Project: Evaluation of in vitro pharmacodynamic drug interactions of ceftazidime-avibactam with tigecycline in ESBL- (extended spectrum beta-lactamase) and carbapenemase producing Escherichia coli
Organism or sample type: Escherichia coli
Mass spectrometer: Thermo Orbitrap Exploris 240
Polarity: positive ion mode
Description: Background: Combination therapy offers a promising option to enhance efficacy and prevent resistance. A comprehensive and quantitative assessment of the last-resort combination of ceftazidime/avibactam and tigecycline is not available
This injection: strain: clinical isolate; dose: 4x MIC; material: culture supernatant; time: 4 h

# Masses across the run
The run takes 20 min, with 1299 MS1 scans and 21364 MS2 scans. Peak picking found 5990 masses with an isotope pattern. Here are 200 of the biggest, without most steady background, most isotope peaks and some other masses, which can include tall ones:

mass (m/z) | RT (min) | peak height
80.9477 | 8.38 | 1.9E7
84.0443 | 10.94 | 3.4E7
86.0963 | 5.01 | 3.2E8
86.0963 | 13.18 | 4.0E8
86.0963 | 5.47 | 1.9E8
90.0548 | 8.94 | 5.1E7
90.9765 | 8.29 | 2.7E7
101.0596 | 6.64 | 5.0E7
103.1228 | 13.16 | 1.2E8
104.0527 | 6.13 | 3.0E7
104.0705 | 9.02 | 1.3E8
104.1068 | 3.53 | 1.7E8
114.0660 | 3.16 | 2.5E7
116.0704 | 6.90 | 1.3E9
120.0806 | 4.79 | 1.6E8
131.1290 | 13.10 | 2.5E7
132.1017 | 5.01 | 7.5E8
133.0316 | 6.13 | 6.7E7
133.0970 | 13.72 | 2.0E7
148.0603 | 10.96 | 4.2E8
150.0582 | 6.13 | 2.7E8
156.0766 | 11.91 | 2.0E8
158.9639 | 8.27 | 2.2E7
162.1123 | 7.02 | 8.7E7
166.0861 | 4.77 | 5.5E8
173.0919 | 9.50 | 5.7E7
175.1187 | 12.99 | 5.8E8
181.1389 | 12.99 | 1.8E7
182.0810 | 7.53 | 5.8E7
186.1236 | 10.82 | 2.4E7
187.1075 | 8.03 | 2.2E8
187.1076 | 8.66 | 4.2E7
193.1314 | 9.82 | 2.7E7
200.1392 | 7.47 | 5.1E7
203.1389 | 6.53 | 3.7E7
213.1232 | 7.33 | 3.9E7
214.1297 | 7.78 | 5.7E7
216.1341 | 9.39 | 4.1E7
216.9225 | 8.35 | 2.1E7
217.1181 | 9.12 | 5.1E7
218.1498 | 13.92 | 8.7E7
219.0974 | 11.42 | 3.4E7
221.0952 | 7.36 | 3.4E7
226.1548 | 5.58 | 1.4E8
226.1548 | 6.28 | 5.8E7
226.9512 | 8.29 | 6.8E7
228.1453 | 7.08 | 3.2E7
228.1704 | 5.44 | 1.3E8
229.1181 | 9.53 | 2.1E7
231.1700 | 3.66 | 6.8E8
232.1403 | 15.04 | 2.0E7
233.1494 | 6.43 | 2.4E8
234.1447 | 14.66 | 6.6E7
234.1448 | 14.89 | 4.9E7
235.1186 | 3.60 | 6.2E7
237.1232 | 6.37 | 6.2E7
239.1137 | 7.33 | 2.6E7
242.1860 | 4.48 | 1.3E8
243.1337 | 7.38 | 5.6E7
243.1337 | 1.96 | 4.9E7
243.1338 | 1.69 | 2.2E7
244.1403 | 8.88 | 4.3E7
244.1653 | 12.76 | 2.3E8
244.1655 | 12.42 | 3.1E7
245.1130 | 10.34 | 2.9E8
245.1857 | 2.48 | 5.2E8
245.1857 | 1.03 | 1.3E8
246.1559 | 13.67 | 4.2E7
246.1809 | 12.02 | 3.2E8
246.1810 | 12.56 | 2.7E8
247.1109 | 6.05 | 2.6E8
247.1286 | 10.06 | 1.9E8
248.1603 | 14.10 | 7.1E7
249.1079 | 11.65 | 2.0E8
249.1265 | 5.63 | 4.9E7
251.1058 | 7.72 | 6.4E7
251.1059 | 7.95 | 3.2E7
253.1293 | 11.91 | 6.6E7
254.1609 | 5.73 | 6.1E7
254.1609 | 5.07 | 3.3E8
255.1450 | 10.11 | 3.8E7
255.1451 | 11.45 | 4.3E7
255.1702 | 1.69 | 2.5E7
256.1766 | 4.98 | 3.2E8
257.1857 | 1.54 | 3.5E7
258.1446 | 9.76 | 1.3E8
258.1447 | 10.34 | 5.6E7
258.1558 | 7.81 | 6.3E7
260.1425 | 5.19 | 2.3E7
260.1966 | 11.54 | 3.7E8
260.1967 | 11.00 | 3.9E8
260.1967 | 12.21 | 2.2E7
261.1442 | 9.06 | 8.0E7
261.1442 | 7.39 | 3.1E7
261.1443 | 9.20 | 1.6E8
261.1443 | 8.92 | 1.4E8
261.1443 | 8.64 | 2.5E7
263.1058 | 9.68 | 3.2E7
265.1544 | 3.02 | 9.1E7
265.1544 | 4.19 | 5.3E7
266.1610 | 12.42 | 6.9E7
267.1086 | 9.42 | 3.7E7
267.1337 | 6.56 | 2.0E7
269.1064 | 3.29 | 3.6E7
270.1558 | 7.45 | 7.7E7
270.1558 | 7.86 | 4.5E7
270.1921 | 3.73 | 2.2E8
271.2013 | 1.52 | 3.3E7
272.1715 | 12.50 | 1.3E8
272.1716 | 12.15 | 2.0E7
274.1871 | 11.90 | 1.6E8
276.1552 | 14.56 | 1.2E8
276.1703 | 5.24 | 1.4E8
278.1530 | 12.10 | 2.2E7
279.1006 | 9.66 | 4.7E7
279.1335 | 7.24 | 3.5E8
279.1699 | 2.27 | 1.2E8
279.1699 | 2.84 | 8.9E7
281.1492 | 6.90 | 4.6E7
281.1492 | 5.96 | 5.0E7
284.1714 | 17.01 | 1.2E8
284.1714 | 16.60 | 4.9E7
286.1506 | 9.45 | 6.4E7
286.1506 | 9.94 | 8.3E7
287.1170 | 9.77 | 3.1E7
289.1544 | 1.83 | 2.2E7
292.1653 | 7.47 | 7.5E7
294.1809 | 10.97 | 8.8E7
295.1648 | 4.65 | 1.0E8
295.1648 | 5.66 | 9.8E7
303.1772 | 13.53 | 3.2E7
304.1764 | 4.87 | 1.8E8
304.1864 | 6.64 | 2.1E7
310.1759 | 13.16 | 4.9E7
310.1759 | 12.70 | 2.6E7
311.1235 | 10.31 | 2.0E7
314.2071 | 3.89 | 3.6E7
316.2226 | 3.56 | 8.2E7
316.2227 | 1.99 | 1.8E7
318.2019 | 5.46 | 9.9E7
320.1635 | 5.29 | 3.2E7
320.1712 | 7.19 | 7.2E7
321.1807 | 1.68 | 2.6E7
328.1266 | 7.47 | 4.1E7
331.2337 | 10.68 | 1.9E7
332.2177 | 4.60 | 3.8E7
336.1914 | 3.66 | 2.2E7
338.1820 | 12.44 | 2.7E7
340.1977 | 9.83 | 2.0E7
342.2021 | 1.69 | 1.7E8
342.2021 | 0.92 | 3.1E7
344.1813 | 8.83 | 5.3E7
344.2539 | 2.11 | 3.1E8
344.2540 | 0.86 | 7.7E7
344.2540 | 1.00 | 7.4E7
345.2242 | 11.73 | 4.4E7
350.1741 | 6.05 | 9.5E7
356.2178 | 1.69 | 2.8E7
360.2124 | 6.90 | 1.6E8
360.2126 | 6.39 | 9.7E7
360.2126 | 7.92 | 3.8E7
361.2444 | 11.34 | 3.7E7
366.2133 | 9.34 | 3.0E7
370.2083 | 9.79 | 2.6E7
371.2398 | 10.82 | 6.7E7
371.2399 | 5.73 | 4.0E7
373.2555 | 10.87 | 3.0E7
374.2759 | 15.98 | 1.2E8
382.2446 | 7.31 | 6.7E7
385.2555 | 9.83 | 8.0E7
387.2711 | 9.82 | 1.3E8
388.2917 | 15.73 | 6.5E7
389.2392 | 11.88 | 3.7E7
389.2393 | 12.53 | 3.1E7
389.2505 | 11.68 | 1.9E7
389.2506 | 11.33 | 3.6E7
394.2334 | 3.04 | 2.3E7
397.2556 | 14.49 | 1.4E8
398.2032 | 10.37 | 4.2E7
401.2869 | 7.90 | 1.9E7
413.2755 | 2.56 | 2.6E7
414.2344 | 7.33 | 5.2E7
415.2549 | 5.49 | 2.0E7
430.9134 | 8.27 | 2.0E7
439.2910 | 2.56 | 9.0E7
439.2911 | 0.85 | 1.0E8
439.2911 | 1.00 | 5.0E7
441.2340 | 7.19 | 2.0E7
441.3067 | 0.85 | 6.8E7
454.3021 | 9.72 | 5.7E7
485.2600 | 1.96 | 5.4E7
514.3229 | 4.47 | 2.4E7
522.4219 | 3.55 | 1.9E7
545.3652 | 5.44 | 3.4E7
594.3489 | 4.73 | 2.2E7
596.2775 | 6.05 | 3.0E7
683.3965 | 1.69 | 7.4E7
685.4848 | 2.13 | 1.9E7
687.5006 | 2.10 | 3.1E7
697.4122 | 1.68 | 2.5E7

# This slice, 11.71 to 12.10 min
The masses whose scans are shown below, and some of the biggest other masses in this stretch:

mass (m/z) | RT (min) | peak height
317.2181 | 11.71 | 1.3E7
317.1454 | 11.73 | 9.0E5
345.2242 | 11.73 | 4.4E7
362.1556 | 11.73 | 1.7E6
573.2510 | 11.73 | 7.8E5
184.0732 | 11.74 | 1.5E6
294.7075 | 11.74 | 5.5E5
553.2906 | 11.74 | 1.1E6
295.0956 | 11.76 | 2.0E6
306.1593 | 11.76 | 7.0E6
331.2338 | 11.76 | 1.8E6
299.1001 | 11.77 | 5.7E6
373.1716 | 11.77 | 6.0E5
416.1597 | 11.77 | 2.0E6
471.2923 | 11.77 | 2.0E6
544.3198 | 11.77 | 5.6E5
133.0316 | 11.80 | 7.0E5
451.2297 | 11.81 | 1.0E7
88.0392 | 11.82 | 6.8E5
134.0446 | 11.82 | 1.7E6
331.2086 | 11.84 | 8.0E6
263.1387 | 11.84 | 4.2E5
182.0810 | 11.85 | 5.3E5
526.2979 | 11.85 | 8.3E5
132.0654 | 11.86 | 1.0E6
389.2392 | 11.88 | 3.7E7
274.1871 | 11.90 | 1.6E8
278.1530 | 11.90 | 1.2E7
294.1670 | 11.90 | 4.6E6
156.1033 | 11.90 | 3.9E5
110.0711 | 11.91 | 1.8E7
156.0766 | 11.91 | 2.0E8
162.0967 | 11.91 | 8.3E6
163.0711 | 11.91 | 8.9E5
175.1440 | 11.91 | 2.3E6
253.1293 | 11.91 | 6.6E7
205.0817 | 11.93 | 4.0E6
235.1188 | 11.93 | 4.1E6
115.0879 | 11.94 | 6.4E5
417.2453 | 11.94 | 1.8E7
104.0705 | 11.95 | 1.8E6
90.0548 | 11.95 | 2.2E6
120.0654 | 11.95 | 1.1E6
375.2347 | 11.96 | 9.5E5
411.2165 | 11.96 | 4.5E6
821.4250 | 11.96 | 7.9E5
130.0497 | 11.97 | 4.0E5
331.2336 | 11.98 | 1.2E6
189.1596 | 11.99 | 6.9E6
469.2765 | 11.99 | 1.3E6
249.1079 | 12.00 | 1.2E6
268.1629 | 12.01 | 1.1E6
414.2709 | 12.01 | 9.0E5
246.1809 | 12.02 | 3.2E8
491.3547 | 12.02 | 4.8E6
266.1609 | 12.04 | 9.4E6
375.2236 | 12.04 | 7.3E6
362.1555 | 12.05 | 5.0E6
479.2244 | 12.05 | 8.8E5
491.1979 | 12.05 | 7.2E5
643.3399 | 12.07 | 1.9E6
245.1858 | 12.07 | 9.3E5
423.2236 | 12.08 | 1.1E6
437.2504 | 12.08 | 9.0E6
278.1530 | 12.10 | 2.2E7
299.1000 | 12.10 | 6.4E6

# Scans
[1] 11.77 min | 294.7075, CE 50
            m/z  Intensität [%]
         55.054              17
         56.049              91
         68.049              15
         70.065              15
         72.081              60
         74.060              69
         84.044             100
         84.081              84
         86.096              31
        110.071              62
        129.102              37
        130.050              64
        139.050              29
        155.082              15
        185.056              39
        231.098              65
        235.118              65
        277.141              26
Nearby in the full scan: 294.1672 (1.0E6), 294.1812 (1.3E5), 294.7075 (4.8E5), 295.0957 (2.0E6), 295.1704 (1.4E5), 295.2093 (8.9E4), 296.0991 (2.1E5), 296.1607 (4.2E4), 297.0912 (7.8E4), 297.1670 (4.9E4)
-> By mass alone: 86.096 C5H12N+, 84.081 C5H10N+, 84.044 C4H6NO+, 74.060 C3H8NO+, 72.081 C4H10N+, 70.065 C4H8N+, 68.049 C4H6N+, 56.049 C3H6N+, 55.054 C4H7+. No formula scored well. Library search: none. The spectrum may be mixed.

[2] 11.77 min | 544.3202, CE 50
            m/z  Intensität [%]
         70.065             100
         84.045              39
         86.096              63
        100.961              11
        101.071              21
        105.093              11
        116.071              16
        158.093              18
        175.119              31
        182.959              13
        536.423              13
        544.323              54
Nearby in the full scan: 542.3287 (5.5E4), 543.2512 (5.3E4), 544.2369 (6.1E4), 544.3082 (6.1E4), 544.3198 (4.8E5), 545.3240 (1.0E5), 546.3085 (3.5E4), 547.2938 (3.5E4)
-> Likely formula C22H41N9O7 ([M+H]+, ion C22H42N9O7+). Confidence 0.88.
Peaks: 544.323: C22H42N9O7+ (precursor) | 175.119: C6H15N4O2+ | 158.093: C6H12N3O2+ | 116.071: C5H10NO2+ | 101.071: C4H9N2O+ | 86.096: C5H12N+ | 84.045: C4H6NO+ | 70.065: C4H8N+

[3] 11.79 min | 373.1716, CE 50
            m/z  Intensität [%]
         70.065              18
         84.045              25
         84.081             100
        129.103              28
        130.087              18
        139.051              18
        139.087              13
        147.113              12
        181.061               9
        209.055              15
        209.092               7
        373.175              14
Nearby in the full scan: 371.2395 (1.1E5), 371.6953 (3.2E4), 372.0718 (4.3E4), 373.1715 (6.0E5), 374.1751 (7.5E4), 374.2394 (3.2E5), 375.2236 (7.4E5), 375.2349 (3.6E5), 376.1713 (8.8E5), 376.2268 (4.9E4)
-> Tentatively Glu-Asp-Lys, NCCCCC(NC(=O)C(CC(=O)O)NC(=O)C(N)CCC(=O)O)C(=O)O or a related isomer (C15H26N4O8, [M+H-H2O]+). Confidence 0.53.
Peaks: 373.175: C15H25N4O7+ (precursor) | 209.092: C10H13N2O3+ loss of C5H12N2O4 | 209.055: C9H9N2O4+ loss of C6H16N2O3 | 181.061: C8H9N2O3+ loss of C7H16N2O4 | 147.113: C6H15N2O2+ | 139.087: C7H11N2O+ | 139.051: C6H7N2O2+ | 130.087: C6H12NO2+ | 129.103: C6H13N2O+ | 84.081: C5H10N+ | 84.045: C4H6NO+ | 70.065: C4H8N+
Candidates, with the chance of each: Glu-Asp-Lys, NCCCCC(NC(=O)C(CC(=O)O)NC(=O)C(N)CCC(=O)O)C(=O)O as [M+H-H2O]+, p=0.22 | PyroGlu-Asp-Lys, NCCCCC(NC(=O)C(CC(=O)O)NC(=O)C1CCC(=O)N1)C(=O)O as [M+H]+, p=0.20 | none of these, p=0.58

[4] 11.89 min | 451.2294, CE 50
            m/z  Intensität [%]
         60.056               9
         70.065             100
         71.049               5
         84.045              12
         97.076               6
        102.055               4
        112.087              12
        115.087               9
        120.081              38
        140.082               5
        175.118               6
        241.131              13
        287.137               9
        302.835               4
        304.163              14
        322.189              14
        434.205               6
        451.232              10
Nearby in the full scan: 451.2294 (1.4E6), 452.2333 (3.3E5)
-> Tentatively Arg-Phe-Glu, NC(N)=NCCCC(N)C(=O)NC(Cc1ccccc1)C(=O)NC(CCC(=O)O)C(=O)O or a related isomer (C20H30N6O6, [M+H]+). Confidence 0.52.
Peaks: 451.232: C20H31N6O6+ (precursor) | 241.131: C12H19NO4+• | 175.118: C6H15N4O2+ | 140.082: C6H10N3O+ | 120.081: C8H10N+ | 115.087: C5H11N2O+ | 112.087: C5H10N3+ | 102.055: C4H8NO2+ | 97.076: C5H9N2+ | 84.045: C4H6NO+ | 71.049: C4H7O+ | 70.065: C4H8N+

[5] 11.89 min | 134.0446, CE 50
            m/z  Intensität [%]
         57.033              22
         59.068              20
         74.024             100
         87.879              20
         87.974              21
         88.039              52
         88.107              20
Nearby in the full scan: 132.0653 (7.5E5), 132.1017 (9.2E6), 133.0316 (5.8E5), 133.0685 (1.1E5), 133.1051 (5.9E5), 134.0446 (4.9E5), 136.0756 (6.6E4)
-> Tentatively Aspartic acid, NC(CC(=O)O)C(=O)O (C4H7NO4, [M+H]+). Confidence 0.61.
Peaks: 88.039: C3H6NO2+ loss of CH2O2 | 74.024: C2H4NO2+ loss of C2H4O2 | 57.033: C3H5O+ loss of CH3NO3
Candidates for C4H7NO4 [M+H]+, with the chance of each: Aspartic acid, NC(CC(=O)O)C(=O)O, p=0.61 | Iminodiacetic acid, O=C(O)CNCC(=O)O, p=0.04 | 3-[formyl(hydroxy)amino]propanoic acid, O=CN(O)CCC(=O)O, p=0.03 | none of these, p=0.32

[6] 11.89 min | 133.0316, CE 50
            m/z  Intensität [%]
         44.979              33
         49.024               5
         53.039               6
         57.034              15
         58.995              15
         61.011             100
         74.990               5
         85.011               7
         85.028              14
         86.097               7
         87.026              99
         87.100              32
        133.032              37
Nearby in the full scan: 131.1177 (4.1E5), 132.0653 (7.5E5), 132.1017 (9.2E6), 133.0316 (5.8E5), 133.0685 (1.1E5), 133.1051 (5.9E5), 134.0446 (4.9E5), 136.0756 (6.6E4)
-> Likely formula C5H8O2S ([M+H]+, ion C5H9O2S+). Confidence 0.73. The spectrum may be mixed.
Peaks: 133.032: C5H9O2S+ (precursor) | 87.026: C4H7S+ loss of CH2O2 | 85.028: C4H5O2+ loss of CH4S | 85.011: C4H5S+ loss of CH4O2 | 74.990: C2H3OS+ loss of C3H6O | 61.011: C2H5S+ loss of C3H4O2 | 58.995: C2H3S+ loss of C3H6O2 | 57.034: C3H5O+ loss of C2H4OS | 53.039: C4H5+ loss of CH4O2S | 44.979: CHS+ loss of C4H8O2
Candidates for C5H8O2S [M+H]+, with the chance of each: 3-methylsulfanyloxolan-2-one, CSC1CCOC1=O, p=0.19 | none of these, p=0.81

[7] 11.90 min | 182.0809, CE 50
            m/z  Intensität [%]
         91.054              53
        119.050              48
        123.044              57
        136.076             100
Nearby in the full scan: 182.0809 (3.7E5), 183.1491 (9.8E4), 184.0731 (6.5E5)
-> Tentatively Tyrosine, NC(Cc1ccc(O)cc1)C(=O)O or a related isomer (C9H11NO3, [M+H]+). Confidence 0.53.
Peaks: 136.076: C8H10NO+ loss of CH2O2 | 123.044: C7H7O2+ loss of C2H5NO | 119.050: C8H7O+ loss of CH5NO2 | 91.054: C7H7+ loss of C2H5NO3
Candidates for C9H11NO3 [M+H]+, with the chance of each: Tyrosine, NC(Cc1ccc(O)cc1)C(=O)O, p=0.48 | 3-Hydroxyphenylalanine, NC(Cc1cccc(O)c1)C(=O)O, p=0.05 | o-Tyrosine, NC(Cc1ccccc1O)C(=O)O, p=0.04 | none of these, p=0.43

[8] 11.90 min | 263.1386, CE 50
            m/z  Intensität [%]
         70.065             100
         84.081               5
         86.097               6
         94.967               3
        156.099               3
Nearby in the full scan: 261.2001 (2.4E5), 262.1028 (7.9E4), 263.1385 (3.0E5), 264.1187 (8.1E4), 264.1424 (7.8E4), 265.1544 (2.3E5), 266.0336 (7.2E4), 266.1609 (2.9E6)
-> Likely formula C14H18N2O3 ([M+H]+, ion C14H19N2O3+). Confidence 0.88.
Peaks: 86.097: C5H12N+ loss of C9H7NO3 | 84.081: C5H10N+ loss of C9H9NO3 | 70.065: C4H8N+ loss of C10H11NO3

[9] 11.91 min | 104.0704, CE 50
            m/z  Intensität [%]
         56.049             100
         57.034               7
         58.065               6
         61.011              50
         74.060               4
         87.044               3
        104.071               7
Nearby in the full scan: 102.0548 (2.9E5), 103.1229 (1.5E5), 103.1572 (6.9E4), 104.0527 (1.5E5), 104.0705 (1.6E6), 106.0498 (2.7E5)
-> Likely formula C4H9NO2 ([M+H]+, ion C4H10NO2+). Confidence 0.86.
Peaks: 104.071: C4H10NO2+ (precursor) | 74.060: C3H8NO+ loss of CH2O | 58.065: C3H8N+ loss of CH2O2 | 57.034: C3H5O+ loss of CH5NO | 56.049: C3H6N+ loss of CH4O2
Candidates for C4H9NO2 [M+H]+, with the chance of each: (3-aminooxetan-3-yl)methanol, NC1(CO)COC1, p=0.11 | none of these, p=0.89

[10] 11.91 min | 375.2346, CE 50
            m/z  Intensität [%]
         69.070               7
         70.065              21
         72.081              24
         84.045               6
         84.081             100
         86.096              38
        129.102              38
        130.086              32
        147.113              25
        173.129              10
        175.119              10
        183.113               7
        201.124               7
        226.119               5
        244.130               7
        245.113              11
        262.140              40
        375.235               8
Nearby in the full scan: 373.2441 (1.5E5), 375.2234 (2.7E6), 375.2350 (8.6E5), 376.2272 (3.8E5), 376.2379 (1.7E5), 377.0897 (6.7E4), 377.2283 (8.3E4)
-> Likely formula C15H30N6O5 ([M+H]+, ion C15H31N6O5+). Confidence 0.89. The spectrum may be mixed.
Peaks: 375.235: C15H31N6O5+ (precursor) | 262.140: C10H20N3O5+ loss of C5H11N3 | 245.113: C10H17N2O5+ loss of C5H14N4 | 226.119: C10H16N3O3+ loss of C5H15N3O2 | 201.124: C9H17N2O3+ loss of C6H14N4O2 | 183.113: C9H15N2O2+ loss of C6H16N4O3 | 175.119: C6H15N4O2+ | 173.129: C8H17N2O2+ | 147.113: C6H15N2O2+ | 130.086: C6H12NO2+ | 129.102: C6H13N2O+ | 86.096: C5H12N+ | 84.081: C5H10N+ | 84.045: C4H6NO+ | 72.081: C4H10N+ | 70.065: C4H8N+ | 69.070: C5H9+

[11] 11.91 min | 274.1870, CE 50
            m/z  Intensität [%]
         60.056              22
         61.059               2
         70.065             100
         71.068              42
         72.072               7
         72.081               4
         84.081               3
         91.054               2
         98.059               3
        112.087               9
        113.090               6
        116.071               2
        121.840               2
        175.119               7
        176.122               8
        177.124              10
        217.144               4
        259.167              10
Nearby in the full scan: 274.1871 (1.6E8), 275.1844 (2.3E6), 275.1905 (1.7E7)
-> Likely formula C11H23N5O3 ([M+H]+, ion C11H24N5O3+). Confidence 0.82.
Peaks: 177.124: C7H17N2O3+ loss of C4H7N3 | 175.119: C6H15N4O2+ loss of C5H9NO | 112.087: C5H10N3+ loss of C6H14N2O3 | 72.081: C4H10N+ | 70.065: C4H8N+

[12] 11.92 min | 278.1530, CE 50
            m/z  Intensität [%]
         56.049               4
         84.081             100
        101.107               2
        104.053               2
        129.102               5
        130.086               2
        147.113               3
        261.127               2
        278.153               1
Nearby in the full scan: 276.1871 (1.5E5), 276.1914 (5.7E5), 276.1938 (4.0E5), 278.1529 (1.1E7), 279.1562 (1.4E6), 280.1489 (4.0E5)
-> Tentatively Lys-Met, CSCCC(NC(=O)C(N)CCCCN)C(=O)O or a related isomer (C11H23N3O3S, [M+H]+). Confidence 0.52. Likely class: Carboxylic acids and derivatives.
Peaks: 278.153: C11H24N3O3S+ (precursor) | 129.102: C6H13N2O+ loss of C5H11NO2S | 84.081: C5H10N+ loss of C6H14N2O3S | 56.049: C3H6N+
Candidates for C11H23N3O3S [M+H]+, with the chance of each: Lys-Met, CSCCC(NC(=O)C(N)CCCCN)C(=O)O, p=0.43 | methionyllysine, CSCCC(N)C(=O)NC(CCCCN)C(=O)O, p=0.05 | none of these, p=0.52

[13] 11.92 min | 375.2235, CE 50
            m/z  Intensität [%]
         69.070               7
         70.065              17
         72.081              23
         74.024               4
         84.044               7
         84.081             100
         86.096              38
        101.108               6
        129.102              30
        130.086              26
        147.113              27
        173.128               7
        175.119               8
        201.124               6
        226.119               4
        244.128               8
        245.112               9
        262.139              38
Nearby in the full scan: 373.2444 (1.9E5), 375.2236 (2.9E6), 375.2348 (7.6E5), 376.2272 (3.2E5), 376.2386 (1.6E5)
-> Likely formula C16H30N4O6 ([M+H]+, ion C16H31N4O6+). Confidence 0.97.
Peaks: 262.139: C10H20N3O5+ loss of C6H11NO | 245.112: C10H17N2O5+ loss of C6H14N2O | 244.128: C10H18N3O4+ loss of C6H13NO2 | 226.119: C10H16N3O3+ loss of C6H15NO3 | 201.124: C9H17N2O3+ loss of C7H14N2O3 | 175.119: C6H15N4O2+ | 173.128: C8H17N2O2+ | 147.113: C6H15N2O2+ | 130.086: C6H12NO2+ | 129.102: C6H13N2O+ | 101.108: C5H13N2+ | 86.096: C5H12N+ | 84.081: C5H10N+ | 84.044: C4H6NO+ | 74.024: C2H4NO2+ | 72.081: C4H10N+ | 70.065: C4H8N+ | 69.070: C5H9+
Candidates for C16H30N4O6 [M+H]+, with the chance of each: isoleucylaspartyllysine, CCC(C)C(N)C(=O)NC(CC(=O)O)C(=O)NC(CCCCN)C(=O)O, p=0.24 | leucylaspartyllysine, CC(C)CC(N)C(=O)NC(CC(=O)O)C(=O)NC(CCCCN)C(=O)O, p=0.07 | none of these, p=0.69

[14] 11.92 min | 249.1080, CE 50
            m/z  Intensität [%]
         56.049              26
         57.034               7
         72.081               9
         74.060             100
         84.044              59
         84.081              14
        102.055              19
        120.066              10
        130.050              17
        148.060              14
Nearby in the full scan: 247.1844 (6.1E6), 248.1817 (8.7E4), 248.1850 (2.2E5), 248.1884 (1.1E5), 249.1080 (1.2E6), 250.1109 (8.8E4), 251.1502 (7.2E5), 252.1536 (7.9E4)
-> [M+H]+ of C9H16N2O6; probably Thr-Glu, CC(O)C(N)C(=O)NC(CCC(=O)O)C(=O)O or a near isomer. Confidence 0.71.
Peaks: 148.060: C5H10NO4+ loss of C4H7NO2 | 130.050: C5H8NO3+ loss of C4H9NO3 | 120.066: C4H10NO3+ loss of C5H7NO3 | 102.055: C4H8NO2+ loss of C5H9NO4 | 84.081: C5H10N+ loss of C4H7NO6 | 84.044: C4H6NO+ loss of C5H11NO5 | 74.060: C3H8NO+ loss of C6H9NO5 | 72.081: C4H10N+ loss of C5H7NO6 | 57.034: C3H5O+ loss of C6H12N2O5 | 56.049: C3H6N+ loss of C6H11NO6

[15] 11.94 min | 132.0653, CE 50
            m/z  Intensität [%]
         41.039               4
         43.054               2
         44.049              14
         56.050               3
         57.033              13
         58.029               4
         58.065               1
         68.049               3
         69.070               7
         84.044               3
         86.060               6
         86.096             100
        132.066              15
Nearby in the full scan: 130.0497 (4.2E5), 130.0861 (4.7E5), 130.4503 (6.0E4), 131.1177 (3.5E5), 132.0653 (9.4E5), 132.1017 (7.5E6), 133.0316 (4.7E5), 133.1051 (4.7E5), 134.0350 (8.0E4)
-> The ion is C5H10NO3+. Much of the strong signal is not assigned to this ion. The spectrum may be mixed.

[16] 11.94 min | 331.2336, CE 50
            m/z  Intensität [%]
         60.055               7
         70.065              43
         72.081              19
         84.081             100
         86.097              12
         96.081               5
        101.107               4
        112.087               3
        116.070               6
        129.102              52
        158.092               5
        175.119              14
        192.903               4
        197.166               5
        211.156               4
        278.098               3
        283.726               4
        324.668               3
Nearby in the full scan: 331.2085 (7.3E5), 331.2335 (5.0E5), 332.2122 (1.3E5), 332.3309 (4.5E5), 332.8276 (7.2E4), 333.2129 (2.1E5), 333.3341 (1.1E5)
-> Likely formula C15H30N4O4 ([M+H]+, ion C15H31N4O4+). Confidence 0.96. The spectrum may be mixed.
Peaks: 175.119: C6H15N4O2+ loss of C9H16O2 | 158.092: C6H12N3O2+ loss of C9H19NO2 | 129.102: C6H13N2O+ | 116.070: C5H10NO2+ | 96.081: C6H10N+ | 86.097: C5H12N+ | 84.081: C5H10N+ | 72.081: C4H10N+ | 70.065: C4H8N+
Candidates for C15H30N4O4 [M+H]+, with the chance of each: Lys-Ile-Ala, CCC(C)C(NC(=O)C(N)CCCCN)C(=O)NC(C)C(=O)O, p=0.18 | Lys-Leu-Ala, CC(C)CC(NC(=O)C(N)CCCCN)C(=O)NC(C)C(=O)O, p=0.04 | none of these, p=0.78

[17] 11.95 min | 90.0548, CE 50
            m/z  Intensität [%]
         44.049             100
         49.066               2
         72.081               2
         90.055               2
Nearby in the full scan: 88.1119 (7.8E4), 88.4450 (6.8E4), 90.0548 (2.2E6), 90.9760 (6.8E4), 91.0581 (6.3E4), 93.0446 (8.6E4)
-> Likely formula C3H7NO2 ([M+H]+, ion C3H8NO2+). Confidence 0.76.
Peaks: 90.055: C3H8NO2+ (precursor) | 44.049: C2H6N+ loss of CH2O2
Candidates for C3H7NO2 [M+H]+, with the chance of each: Alanine, CC(N)C(=O)O, p=0.30 | none of these, p=0.70

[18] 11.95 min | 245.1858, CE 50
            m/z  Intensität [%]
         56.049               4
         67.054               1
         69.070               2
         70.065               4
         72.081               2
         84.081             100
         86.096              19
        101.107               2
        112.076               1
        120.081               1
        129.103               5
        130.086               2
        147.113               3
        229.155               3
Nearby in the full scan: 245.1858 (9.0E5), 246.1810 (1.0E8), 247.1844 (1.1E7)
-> By mass alone: 129.103 C6H13N2O+, 86.096 C5H12N+, 84.081 C5H10N+. No formula scored well. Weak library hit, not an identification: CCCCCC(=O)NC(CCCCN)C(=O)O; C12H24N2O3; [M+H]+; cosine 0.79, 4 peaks.

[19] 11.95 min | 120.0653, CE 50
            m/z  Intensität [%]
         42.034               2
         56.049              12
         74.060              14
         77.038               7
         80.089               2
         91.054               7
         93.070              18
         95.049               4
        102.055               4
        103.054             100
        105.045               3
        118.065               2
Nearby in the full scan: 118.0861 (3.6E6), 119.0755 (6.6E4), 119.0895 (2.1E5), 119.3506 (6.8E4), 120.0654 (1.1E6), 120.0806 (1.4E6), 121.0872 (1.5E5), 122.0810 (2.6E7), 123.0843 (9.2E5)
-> The ion is C4H10NO3+. The spectrum may be mixed.

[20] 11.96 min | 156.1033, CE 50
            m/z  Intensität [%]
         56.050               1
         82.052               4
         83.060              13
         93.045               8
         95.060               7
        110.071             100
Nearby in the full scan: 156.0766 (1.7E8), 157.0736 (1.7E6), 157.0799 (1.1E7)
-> No formula scored well. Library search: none. The spectrum may be mixed.

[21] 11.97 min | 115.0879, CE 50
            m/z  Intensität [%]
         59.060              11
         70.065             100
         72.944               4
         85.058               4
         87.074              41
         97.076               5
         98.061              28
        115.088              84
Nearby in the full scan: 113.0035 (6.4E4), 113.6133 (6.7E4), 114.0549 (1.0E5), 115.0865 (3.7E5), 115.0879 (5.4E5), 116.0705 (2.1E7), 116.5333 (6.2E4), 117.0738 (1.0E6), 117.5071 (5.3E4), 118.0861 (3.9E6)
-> Mass differences fit NH3 to 98.061. By mass alone: 70.065 C4H8N+. No formula scored well. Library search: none.

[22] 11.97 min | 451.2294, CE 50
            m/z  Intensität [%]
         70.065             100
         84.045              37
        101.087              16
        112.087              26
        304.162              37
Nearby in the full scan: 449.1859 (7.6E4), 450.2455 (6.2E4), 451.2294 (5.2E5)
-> Tentatively Arg-Glu-Phe, NC(N)=NCCCC(N)C(=O)NC(CCC(=O)O)C(=O)NC(Cc1ccccc1)C(=O)O or a related isomer (C20H30N6O6, [M+H]+). A better scan would help confirm this. Confidence 0.58.
Peaks: 304.162: C11H22N5O5+ loss of C9H9NO | 112.087: C5H10N3+ | 84.045: C4H6NO+ | 70.065: C4H8N+

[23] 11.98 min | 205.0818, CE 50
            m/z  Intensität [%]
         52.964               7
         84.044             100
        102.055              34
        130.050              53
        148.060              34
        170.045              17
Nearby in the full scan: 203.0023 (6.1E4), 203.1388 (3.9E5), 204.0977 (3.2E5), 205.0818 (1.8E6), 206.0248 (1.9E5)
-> Tentatively glycyl-glutamate, NCC(=O)NC(CCC(=O)O)C(=O)O or a related isomer (C7H12N2O5, [M+H]+). Confidence 0.69. Likely class: Carboxylic acids and derivatives.
Peaks: 170.045: C7H8NO4+ loss of H2O + NH3 | 148.060: C5H10NO4+ loss of C2H3NO | 130.050: C5H8NO3+ loss of C2H5NO2 | 102.055: C4H8NO2+ loss of C3H5NO3 | 84.044: C4H6NO+ loss of C3H7NO4

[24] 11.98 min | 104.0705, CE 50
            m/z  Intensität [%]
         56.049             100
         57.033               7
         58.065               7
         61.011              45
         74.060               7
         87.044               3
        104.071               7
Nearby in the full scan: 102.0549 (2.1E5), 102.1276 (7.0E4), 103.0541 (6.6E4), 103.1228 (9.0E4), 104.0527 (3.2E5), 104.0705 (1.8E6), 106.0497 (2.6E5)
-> Likely formula C4H9NO2 ([M+H]+, ion C4H10NO2+). Confidence 0.86.
Peaks: 104.071: C4H10NO2+ (precursor) | 74.060: C3H8NO+ loss of CH2O | 58.065: C3H8N+ loss of CH2O2 | 57.033: C3H5O+ loss of CH5NO | 56.049: C3H6N+ loss of CH4O2
Candidates for C4H9NO2 [M+H]+, with the chance of each: (3-aminooxetan-3-yl)methanol, NC1(CO)COC1, p=0.11 | none of these, p=0.89

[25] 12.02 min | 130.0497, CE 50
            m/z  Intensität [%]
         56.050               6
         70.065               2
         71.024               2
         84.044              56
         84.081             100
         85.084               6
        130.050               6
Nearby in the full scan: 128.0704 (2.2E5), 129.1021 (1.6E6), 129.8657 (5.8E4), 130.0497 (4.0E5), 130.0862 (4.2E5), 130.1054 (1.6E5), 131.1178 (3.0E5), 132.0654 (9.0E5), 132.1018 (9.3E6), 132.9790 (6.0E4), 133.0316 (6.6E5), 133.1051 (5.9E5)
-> The ion is C5H8NO3+. May be an in-source fragment. Much of the strong signal is not assigned to this ion. The spectrum may be mixed.

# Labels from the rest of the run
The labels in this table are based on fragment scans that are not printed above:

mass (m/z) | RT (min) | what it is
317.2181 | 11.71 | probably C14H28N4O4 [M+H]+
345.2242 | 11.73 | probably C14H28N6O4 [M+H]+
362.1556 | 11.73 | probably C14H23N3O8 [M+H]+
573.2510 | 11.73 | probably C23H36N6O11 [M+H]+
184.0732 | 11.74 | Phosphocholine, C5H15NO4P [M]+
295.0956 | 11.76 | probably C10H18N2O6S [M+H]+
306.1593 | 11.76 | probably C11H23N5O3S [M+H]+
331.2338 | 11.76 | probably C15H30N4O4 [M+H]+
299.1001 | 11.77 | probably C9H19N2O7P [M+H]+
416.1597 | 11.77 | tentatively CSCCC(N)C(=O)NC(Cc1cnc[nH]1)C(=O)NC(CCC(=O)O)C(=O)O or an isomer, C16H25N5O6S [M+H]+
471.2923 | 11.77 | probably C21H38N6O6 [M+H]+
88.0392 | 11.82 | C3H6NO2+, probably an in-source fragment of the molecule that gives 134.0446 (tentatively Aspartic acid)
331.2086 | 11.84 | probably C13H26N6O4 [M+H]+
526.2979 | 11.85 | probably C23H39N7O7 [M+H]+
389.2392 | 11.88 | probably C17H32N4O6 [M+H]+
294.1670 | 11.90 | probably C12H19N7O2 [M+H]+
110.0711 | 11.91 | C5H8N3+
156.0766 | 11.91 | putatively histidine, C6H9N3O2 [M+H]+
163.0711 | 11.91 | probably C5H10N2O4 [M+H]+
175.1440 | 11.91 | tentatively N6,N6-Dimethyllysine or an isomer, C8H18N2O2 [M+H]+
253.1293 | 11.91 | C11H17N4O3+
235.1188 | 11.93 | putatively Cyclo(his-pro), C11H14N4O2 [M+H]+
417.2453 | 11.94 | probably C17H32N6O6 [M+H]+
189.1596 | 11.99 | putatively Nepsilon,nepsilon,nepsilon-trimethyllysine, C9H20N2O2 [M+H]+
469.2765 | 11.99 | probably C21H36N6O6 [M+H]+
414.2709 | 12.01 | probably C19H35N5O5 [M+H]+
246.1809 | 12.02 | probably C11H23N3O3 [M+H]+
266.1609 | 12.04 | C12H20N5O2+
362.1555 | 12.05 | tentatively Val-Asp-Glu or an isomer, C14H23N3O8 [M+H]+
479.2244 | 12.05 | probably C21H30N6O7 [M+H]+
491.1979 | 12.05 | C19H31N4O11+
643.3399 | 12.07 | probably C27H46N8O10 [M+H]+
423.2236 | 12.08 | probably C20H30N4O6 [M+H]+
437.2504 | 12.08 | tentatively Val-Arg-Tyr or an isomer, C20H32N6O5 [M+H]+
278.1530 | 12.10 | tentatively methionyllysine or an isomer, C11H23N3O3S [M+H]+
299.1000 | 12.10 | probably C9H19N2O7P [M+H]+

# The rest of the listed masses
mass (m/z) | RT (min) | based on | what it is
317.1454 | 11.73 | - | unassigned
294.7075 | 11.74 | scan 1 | unassigned
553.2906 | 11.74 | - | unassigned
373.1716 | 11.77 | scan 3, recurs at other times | tentatively Glu-Asp-Lys or an isomer, C15H26N4O8 [M+H-H2O]+ (perhaps background, or a peak's tail)
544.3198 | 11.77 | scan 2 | probably C22H41N9O7 [M+H]+
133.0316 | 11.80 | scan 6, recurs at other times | probably C5H8O2S [M+H]+ (the spectrum may be mixed) (perhaps background, or a peak's tail)
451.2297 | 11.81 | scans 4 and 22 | tentatively Arg-Phe-Glu or an isomer, C20H30N6O6 [M+H]+
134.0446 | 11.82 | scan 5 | tentatively Aspartic acid, C4H7NO4 [M+H]+
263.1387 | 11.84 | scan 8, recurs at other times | probably C14H18N2O3 [M+H]+ (perhaps background, or a peak's tail)
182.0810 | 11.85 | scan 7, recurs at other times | tentatively Tyrosine or an isomer, C9H11NO3 [M+H]+ (perhaps background, or a peak's tail)
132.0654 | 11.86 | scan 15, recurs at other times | probably C5H10NO3+ (the spectrum may be mixed) (perhaps background, or a peak's tail)
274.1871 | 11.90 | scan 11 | probably C11H23N5O3 [M+H]+
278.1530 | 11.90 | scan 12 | tentatively Lys-Met or an isomer, C11H23N3O3S [M+H]+
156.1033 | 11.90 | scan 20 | unassigned
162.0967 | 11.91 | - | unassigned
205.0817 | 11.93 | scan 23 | tentatively glycyl-glutamate or an isomer, C7H12N2O5 [M+H]+
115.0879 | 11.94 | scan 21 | unassigned
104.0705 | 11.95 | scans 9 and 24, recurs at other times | probably C4H9NO2 [M+H]+ (perhaps background, or a peak's tail)
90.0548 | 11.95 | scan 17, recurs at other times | probably C3H7NO2 [M+H]+ (perhaps background, or a peak's tail)
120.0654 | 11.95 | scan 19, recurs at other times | probably C4H10NO3+ (the spectrum may be mixed) (perhaps background, or a peak's tail)
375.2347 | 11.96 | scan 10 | probably C15H30N6O5 [M+H]+ (the spectrum may be mixed)
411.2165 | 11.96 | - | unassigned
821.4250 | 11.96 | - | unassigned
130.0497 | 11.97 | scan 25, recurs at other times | probably C5H8NO3+ (the spectrum may be mixed) (perhaps background, or a peak's tail)
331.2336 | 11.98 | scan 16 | probably C15H30N4O4 [M+H]+ (the spectrum may be mixed)
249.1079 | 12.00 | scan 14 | likely Thr-Glu or an isomer, C9H16N2O6 [M+H]+
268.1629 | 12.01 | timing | probably [M+Na]+ of the molecule that gives 246.1809 (C11H23N3O3)
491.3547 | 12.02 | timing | probably [2M+H]+ of the molecule that gives 246.1809 (C11H23N3O3)
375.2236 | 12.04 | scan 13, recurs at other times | probably C16H30N4O6 [M+H]+ (perhaps background, or a peak's tail)
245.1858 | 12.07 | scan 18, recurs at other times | unassigned (perhaps background, or a peak's tail)

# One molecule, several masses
- At 11.82 min, 2 masses probably come from one molecule, tentatively Aspartic acid (C4H7NO4): 134.0446 [M+H]+ and 88.0392 fragment.
- At 12.02 min, 3 masses probably come from one molecule, C11H23N3O3: 246.1809 [M+H]+, 268.1629 [M+Na]+ and 491.3547 [2M+H]+.